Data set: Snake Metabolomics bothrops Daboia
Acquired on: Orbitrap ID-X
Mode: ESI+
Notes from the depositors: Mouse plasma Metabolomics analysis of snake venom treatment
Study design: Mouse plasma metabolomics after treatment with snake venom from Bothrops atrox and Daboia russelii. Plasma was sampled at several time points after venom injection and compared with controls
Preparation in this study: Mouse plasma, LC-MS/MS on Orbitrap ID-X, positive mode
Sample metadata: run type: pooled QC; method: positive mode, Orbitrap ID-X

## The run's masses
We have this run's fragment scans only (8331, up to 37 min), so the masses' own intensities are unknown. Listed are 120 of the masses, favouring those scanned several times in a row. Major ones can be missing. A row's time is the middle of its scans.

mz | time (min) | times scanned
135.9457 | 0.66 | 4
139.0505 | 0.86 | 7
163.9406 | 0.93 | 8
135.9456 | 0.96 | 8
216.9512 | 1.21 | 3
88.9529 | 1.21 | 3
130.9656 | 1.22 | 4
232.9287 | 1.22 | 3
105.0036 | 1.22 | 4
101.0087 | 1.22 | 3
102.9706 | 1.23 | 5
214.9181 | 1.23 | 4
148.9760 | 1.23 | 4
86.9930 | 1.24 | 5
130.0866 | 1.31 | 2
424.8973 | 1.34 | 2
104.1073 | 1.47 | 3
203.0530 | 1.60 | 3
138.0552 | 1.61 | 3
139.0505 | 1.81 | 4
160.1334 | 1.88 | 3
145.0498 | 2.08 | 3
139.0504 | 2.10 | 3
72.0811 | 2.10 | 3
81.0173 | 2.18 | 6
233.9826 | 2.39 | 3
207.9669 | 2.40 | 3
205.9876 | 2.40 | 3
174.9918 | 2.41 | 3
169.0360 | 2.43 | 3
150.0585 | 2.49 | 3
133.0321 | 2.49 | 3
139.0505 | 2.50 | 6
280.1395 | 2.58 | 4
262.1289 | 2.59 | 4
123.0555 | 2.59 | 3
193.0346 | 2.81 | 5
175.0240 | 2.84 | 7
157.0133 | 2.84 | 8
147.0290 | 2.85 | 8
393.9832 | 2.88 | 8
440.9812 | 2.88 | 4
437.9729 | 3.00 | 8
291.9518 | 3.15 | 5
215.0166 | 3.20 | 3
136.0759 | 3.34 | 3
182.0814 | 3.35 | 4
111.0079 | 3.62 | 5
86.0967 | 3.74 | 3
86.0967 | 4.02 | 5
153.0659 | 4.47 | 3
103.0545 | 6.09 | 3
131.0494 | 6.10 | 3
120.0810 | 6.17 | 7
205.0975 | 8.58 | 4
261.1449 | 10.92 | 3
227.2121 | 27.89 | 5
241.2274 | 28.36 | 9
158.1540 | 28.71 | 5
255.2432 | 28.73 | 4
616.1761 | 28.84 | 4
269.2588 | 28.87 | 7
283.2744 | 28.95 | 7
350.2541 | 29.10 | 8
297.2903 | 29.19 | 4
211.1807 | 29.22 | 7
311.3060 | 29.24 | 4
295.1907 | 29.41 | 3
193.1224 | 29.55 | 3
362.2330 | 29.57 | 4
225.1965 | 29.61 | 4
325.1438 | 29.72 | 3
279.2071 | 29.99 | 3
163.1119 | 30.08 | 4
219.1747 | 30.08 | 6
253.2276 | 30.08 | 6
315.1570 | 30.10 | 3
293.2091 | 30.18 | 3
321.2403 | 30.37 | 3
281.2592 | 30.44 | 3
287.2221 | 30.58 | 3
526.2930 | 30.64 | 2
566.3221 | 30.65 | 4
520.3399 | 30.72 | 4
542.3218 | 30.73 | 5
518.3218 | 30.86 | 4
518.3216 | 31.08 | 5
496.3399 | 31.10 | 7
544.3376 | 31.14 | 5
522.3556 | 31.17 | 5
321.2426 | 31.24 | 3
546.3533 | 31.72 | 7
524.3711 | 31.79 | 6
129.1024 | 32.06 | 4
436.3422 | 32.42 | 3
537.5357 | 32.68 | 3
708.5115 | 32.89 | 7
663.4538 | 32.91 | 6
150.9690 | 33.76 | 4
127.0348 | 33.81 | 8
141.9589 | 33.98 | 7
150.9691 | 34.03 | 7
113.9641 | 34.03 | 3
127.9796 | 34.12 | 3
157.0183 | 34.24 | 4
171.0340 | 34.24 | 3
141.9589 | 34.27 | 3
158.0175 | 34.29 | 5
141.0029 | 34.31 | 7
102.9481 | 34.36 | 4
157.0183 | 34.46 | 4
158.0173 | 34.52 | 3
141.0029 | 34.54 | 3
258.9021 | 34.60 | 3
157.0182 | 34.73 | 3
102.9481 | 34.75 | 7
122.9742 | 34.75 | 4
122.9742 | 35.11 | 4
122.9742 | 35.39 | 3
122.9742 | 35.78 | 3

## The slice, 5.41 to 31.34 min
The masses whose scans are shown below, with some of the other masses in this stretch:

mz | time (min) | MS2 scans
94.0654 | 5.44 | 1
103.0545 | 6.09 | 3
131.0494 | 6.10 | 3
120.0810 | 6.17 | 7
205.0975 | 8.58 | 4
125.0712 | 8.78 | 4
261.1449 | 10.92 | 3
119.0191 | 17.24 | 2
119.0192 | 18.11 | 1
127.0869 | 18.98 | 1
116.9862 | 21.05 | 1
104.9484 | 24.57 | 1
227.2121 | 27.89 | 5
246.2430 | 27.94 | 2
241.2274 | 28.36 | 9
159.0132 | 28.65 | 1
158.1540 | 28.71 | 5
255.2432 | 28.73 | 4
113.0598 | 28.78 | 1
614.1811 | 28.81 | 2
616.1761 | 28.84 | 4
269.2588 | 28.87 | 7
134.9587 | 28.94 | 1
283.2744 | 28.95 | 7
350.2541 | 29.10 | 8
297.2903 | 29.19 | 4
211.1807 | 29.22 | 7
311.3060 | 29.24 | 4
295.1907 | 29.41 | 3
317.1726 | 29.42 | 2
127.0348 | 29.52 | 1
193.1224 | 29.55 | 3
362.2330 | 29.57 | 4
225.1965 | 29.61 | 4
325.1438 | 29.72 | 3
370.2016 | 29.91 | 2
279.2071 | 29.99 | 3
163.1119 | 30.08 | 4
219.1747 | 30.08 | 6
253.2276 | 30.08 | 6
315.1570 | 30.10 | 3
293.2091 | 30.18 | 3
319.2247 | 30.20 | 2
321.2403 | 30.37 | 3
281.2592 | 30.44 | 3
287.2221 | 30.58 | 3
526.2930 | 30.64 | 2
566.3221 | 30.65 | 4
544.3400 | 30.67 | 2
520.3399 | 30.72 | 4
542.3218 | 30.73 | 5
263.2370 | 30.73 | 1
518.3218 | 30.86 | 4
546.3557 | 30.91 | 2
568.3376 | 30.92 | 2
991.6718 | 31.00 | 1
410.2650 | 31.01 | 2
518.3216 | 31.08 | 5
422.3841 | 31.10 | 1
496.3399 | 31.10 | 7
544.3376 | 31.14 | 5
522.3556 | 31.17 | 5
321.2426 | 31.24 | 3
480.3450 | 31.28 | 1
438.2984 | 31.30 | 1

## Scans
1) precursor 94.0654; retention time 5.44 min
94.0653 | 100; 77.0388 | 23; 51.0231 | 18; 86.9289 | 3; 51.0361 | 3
Ion formula C6H8N+; adduct and structure open. Likely class: Benzene and substituted derivatives.

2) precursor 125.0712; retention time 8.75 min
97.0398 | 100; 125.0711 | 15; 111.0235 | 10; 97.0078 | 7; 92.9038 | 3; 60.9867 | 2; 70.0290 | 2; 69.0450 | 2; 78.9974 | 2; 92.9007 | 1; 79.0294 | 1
Likely formula C6H8N2O ([M+H]+, ion C6H9N2O+).

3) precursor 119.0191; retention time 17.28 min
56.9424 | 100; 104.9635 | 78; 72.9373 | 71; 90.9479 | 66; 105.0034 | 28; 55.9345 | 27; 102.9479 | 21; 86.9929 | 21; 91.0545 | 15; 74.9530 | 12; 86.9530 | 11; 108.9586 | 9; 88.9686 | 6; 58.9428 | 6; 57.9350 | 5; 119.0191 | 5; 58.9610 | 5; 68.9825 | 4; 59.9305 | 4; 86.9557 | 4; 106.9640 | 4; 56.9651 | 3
Reads as inorganic or metal-containing ion.

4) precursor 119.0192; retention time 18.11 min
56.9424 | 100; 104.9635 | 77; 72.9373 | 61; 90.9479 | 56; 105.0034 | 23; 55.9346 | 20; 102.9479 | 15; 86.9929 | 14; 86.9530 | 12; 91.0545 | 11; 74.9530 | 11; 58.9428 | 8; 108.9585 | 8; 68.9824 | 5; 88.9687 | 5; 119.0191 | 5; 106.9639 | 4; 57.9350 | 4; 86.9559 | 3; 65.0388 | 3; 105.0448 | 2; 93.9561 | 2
Reads as inorganic or metal-containing ion.

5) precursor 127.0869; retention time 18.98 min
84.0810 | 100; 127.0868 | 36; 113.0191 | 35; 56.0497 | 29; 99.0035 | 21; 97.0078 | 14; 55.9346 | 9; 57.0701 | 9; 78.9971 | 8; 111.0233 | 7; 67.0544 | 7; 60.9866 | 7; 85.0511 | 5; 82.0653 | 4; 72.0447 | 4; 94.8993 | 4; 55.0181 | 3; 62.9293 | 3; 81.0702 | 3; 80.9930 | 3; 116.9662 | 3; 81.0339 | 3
Likely formula C6H10N2O ([M+H]+, ion C6H11N2O+).
Ranked candidates for C6H10N2O [M+H]+:
- 0.14 C=CC1NC(=O)NC1C (in silico)
- 0.11 4-ethyl-5,6-dihydro-1H-pyrimidin-2-one, CCC1=NC(=O)NCC1
- 0.06 5-ethyl-3,4-dihydro-1H-pyrimidin-2-one, CCC1=CNC(=O)NC1
- 0.04 5,6-dimethyl-3,4-dihydro-1H-pyrimidin-2-one, CC1=C(C)NC(=O)NC1
- 0.03 3,3a,4,5,6,6a-hexahydro-1H-cyclopenta[d]imidazol-2-one, O=C1NC2CCCC2N1
- 0.62 none of these

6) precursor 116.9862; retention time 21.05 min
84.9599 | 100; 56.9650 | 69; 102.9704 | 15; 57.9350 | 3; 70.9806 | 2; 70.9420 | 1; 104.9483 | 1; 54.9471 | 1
Reads as inorganic or metal-containing ion.

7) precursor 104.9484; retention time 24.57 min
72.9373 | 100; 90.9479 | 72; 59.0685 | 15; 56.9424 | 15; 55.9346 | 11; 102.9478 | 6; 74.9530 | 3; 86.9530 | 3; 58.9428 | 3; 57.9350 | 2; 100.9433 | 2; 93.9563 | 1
Reads as inorganic or metal-containing ion.

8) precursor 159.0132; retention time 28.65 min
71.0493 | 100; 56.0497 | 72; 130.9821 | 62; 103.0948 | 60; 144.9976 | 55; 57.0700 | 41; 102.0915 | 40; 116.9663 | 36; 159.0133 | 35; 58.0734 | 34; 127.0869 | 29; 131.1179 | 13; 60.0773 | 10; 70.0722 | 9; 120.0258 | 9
Losses from the precursor: C2H4 to 130.9821, C3H6 to 116.9663.

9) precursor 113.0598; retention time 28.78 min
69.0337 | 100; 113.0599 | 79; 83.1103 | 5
Likely formula C6H8O2 ([M+H]+, ion C6H9O2+). This scan alone may not settle the call.

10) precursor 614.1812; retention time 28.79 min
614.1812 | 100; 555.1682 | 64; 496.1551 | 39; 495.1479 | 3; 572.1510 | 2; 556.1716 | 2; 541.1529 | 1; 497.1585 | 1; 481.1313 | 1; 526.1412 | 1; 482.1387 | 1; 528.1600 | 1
Candidate ion formulas, none certain: C29H32N3O10S+ 0.09.

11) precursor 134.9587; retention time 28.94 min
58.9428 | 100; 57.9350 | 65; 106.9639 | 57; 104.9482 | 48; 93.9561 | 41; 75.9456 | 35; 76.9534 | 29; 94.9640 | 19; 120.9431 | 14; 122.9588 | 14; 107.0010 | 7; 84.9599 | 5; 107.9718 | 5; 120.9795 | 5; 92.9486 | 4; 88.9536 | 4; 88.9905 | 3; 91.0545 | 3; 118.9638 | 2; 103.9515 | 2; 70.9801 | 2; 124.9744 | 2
Reads as inorganic or metal-containing ion.

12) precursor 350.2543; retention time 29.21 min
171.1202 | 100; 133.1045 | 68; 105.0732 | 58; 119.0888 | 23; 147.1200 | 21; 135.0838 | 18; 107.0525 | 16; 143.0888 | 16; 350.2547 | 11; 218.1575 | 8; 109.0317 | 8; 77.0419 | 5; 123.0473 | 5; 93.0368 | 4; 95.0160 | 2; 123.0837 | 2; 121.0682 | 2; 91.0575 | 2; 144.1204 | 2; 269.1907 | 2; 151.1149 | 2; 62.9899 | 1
Candidate ion formulas, none certain: C18H40NOS2+ 0.21.

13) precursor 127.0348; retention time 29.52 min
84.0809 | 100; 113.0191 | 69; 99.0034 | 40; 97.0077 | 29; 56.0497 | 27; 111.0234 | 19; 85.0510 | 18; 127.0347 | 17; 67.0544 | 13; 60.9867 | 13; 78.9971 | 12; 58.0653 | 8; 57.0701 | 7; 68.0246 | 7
Losses from the precursor: C2H4 to 99.0034.

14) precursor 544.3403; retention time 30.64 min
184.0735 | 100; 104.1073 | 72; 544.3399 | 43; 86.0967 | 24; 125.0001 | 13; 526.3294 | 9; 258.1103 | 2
[M+H]+ of LPC 20:4, C28H50NO7P (rule-based lipid annotation).

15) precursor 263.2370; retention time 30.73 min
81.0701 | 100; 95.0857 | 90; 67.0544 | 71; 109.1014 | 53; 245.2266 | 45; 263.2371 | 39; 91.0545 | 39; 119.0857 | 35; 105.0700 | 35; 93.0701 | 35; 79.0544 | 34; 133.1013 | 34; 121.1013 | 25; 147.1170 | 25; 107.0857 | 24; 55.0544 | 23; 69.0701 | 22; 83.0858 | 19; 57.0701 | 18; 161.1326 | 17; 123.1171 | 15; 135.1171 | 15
Ion formula C18H31O+; adduct and structure open. Likely class: Fatty Acyls.

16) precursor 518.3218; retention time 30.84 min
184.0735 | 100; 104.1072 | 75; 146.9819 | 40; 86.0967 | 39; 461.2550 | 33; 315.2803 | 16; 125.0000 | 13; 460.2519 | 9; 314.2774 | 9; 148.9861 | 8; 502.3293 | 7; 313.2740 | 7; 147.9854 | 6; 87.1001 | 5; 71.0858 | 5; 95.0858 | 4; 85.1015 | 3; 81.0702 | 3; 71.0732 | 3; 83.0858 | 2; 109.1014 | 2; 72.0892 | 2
Fragment formulas: 313.2740 C19H37O3+, 146.9819 C2H5NaO4P+, 104.1072 C5H14NO+, 86.0967 C5H12N+. Ion formula C24H50NNaO7P+; adduct and structure open.

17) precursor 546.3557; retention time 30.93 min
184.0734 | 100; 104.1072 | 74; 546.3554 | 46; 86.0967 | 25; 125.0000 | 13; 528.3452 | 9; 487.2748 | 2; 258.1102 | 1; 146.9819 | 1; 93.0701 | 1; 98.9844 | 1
LPC 20:3, C28H52NO7P, [M+H]+; lysophosphatidylcholine by its class-specific fragments. The chain is known only by its carbons and double bonds.

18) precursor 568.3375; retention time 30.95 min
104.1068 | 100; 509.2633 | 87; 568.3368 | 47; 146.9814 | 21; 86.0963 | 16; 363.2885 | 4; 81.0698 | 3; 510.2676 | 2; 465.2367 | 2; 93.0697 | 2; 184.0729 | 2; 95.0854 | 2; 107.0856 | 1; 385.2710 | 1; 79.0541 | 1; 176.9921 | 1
Elutes with scan 17, and the two masses fit one molecule, C28H52NO7P, as [M+H]+ there and [M+Na]+ here. That would make the ion C28H52NNaO7P+.

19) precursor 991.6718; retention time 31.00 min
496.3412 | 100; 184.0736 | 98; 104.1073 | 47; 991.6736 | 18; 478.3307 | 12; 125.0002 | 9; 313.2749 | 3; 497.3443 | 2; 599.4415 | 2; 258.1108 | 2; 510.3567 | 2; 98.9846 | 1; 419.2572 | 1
Ion formula C48H101N2O14P2+; adduct and structure open.

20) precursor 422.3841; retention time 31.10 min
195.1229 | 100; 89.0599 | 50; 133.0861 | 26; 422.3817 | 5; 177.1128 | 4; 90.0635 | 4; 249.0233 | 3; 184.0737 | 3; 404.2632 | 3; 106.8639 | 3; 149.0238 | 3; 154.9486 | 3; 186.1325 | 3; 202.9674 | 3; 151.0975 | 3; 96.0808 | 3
Likely formula C23H48O5 ([M+NH4]+, ion C23H52NO5+).
Ranked candidates for C23H48O5 [M+NH4]+:
- 0.48 2-[2-[2-(2-pentadecoxyethoxy)ethoxy]ethoxy]ethanol, CCCCCCCCCCCCCCCOCCOCCOCCOCCO
- 0.52 none of these

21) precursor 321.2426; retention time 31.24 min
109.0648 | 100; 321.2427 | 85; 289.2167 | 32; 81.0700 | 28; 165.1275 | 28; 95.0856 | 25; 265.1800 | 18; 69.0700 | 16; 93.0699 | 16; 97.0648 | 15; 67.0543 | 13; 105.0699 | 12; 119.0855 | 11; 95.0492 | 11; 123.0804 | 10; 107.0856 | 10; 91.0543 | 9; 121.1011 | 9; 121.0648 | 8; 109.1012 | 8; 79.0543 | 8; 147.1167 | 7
Fragments: 289.2167 C19H29O2+, 109.0648 C7H9O+, 81.0700 C6H9+. Likely formula C20H32O3 ([M+H]+, ion C20H33O3+).

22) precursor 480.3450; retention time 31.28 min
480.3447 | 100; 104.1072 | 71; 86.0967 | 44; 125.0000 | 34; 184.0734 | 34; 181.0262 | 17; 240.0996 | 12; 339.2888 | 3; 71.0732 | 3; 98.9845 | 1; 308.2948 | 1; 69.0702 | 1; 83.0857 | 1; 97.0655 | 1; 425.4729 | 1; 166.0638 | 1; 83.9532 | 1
Fragment formulas: 125.0000 C2H6O4P+, 104.1072 C5H14NO+, 86.0967 C5H12N+. Likely formula C24H50NO6P ([M+H]+, ion C24H51NO6P+). Likely class: Glycerophospholipids.

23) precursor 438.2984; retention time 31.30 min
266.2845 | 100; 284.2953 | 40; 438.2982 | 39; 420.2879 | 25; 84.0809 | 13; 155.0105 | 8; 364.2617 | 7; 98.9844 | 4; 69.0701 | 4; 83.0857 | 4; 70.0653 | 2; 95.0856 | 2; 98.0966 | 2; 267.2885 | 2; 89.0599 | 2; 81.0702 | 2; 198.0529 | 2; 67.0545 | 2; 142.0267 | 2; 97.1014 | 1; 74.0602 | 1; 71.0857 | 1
Peaks explained: 420.2879 C21H43NO5P+, 364.2617 C18H39NO4P+, 284.2953 C18H38NO+, 266.2845 C18H36N+, 155.0105 C3H8O5P+, 84.0809 C5H10N+. LPE O-16:1, C21H44NO6P, [M+H]+ (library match). Double-bond position and branching are not determined. (ether lysophosphatidylethanolamine)

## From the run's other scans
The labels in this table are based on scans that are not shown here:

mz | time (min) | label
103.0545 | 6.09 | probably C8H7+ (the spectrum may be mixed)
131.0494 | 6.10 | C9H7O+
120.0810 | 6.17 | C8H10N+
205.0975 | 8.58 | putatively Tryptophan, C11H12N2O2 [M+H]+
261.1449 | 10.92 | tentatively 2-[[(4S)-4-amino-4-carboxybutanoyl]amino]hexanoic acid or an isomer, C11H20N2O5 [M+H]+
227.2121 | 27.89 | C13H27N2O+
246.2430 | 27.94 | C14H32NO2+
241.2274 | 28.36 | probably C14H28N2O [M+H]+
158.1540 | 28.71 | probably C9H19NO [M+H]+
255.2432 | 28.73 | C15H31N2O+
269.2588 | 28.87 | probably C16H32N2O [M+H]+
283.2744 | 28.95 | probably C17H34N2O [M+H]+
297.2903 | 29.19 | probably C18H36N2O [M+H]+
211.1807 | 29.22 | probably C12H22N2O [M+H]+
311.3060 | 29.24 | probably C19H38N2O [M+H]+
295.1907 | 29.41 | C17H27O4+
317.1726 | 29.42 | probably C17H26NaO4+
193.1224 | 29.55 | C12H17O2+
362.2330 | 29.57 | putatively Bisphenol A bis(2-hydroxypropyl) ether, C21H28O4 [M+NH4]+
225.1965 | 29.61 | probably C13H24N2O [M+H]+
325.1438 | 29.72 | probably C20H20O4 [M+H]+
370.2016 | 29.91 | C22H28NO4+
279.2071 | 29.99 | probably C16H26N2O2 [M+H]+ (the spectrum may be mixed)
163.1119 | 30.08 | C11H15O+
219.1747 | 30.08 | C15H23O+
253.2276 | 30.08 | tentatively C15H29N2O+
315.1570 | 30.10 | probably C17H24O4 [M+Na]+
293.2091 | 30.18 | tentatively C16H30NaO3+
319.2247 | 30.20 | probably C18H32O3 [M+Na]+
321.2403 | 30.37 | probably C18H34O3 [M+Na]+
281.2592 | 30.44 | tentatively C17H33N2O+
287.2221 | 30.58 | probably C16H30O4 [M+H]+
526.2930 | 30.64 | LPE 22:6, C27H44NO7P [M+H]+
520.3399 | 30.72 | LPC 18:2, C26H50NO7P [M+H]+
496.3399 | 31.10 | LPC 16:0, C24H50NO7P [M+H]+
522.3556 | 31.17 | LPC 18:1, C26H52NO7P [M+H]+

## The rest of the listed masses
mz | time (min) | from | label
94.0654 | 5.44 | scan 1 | C6H8N+
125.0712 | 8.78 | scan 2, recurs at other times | probably C6H8N2O [M+H]+ (perhaps background, or a peak's tail)
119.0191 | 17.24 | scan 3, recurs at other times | probably an inorganic or metal-containing ion (perhaps background, or a peak's tail)
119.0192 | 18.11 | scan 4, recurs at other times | probably an inorganic or metal-containing ion (perhaps background, or a peak's tail)
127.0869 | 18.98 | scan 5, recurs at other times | probably C6H10N2O [M+H]+ (perhaps background, or a peak's tail)
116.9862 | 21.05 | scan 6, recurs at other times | probably an inorganic or metal-containing ion (perhaps background, or a peak's tail)
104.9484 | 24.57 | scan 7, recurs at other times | probably an inorganic or metal-containing ion (perhaps background, or a peak's tail)
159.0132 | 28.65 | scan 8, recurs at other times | unassigned (perhaps background, or a peak's tail)
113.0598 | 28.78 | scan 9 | probably C6H8O2 [M+H]+
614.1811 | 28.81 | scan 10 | unassigned
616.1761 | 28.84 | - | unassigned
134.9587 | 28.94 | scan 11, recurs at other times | probably an inorganic or metal-containing ion (perhaps background, or a peak's tail)
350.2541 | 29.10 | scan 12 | unassigned
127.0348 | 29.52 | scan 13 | unassigned
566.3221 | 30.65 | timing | probably [M+Na]+ of the molecule that gives 544.3400 (LPC 20:4)
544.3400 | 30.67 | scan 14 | LPC 20:4, C28H50NO7P [M+H]+
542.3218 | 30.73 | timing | probably [M+Na]+ of the molecule that gives 520.3399 (LPC 18:2)
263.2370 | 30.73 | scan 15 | C18H31O+
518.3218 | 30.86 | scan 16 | C24H50NNaO7P+
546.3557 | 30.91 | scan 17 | LPC 20:3, C28H52NO7P [M+H]+
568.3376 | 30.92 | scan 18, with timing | probably [M+Na]+ of the molecule that gives 546.3557 (LPC 20:3)
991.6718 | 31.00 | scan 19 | C48H101N2O14P2+
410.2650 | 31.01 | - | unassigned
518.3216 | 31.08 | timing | probably [M+Na]+ of the molecule that gives 496.3399 (LPC 16:0)
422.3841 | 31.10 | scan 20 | probably C23H48O5 [M+NH4]+
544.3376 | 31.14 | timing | probably [M+Na]+ of the molecule that gives 522.3556 (LPC 18:1)
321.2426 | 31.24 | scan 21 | probably C20H32O3 [M+H]+
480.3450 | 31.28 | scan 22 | probably C24H50NO6P [M+H]+
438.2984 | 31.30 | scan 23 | putatively LPE O-16:1, C21H44NO6P [M+H]+

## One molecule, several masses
- At 30.67 min, 2 masses probably come from one molecule, LPC 20:4 (C28H50NO7P): 544.3400 [M+H]+ and 566.3221 [M+Na]+.
- At 30.72 min, 2 masses probably come from one molecule, LPC 18:2 (C26H50NO7P): 520.3399 [M+H]+ and 542.3218 [M+Na]+.
- At 30.91 min, 2 masses probably come from one molecule, LPC 20:3 (C28H52NO7P): 546.3557 [M+H]+ and 568.3376 [M+Na]+.
- At 31.10 min, 2 masses probably come from one molecule, LPC 16:0 (C24H50NO7P): 496.3399 [M+H]+ and 518.3216 [M+Na]+.
- At 31.17 min, 2 masses probably come from one molecule, LPC 18:1 (C26H52NO7P): 522.3556 [M+H]+ and 544.3376 [M+Na]+.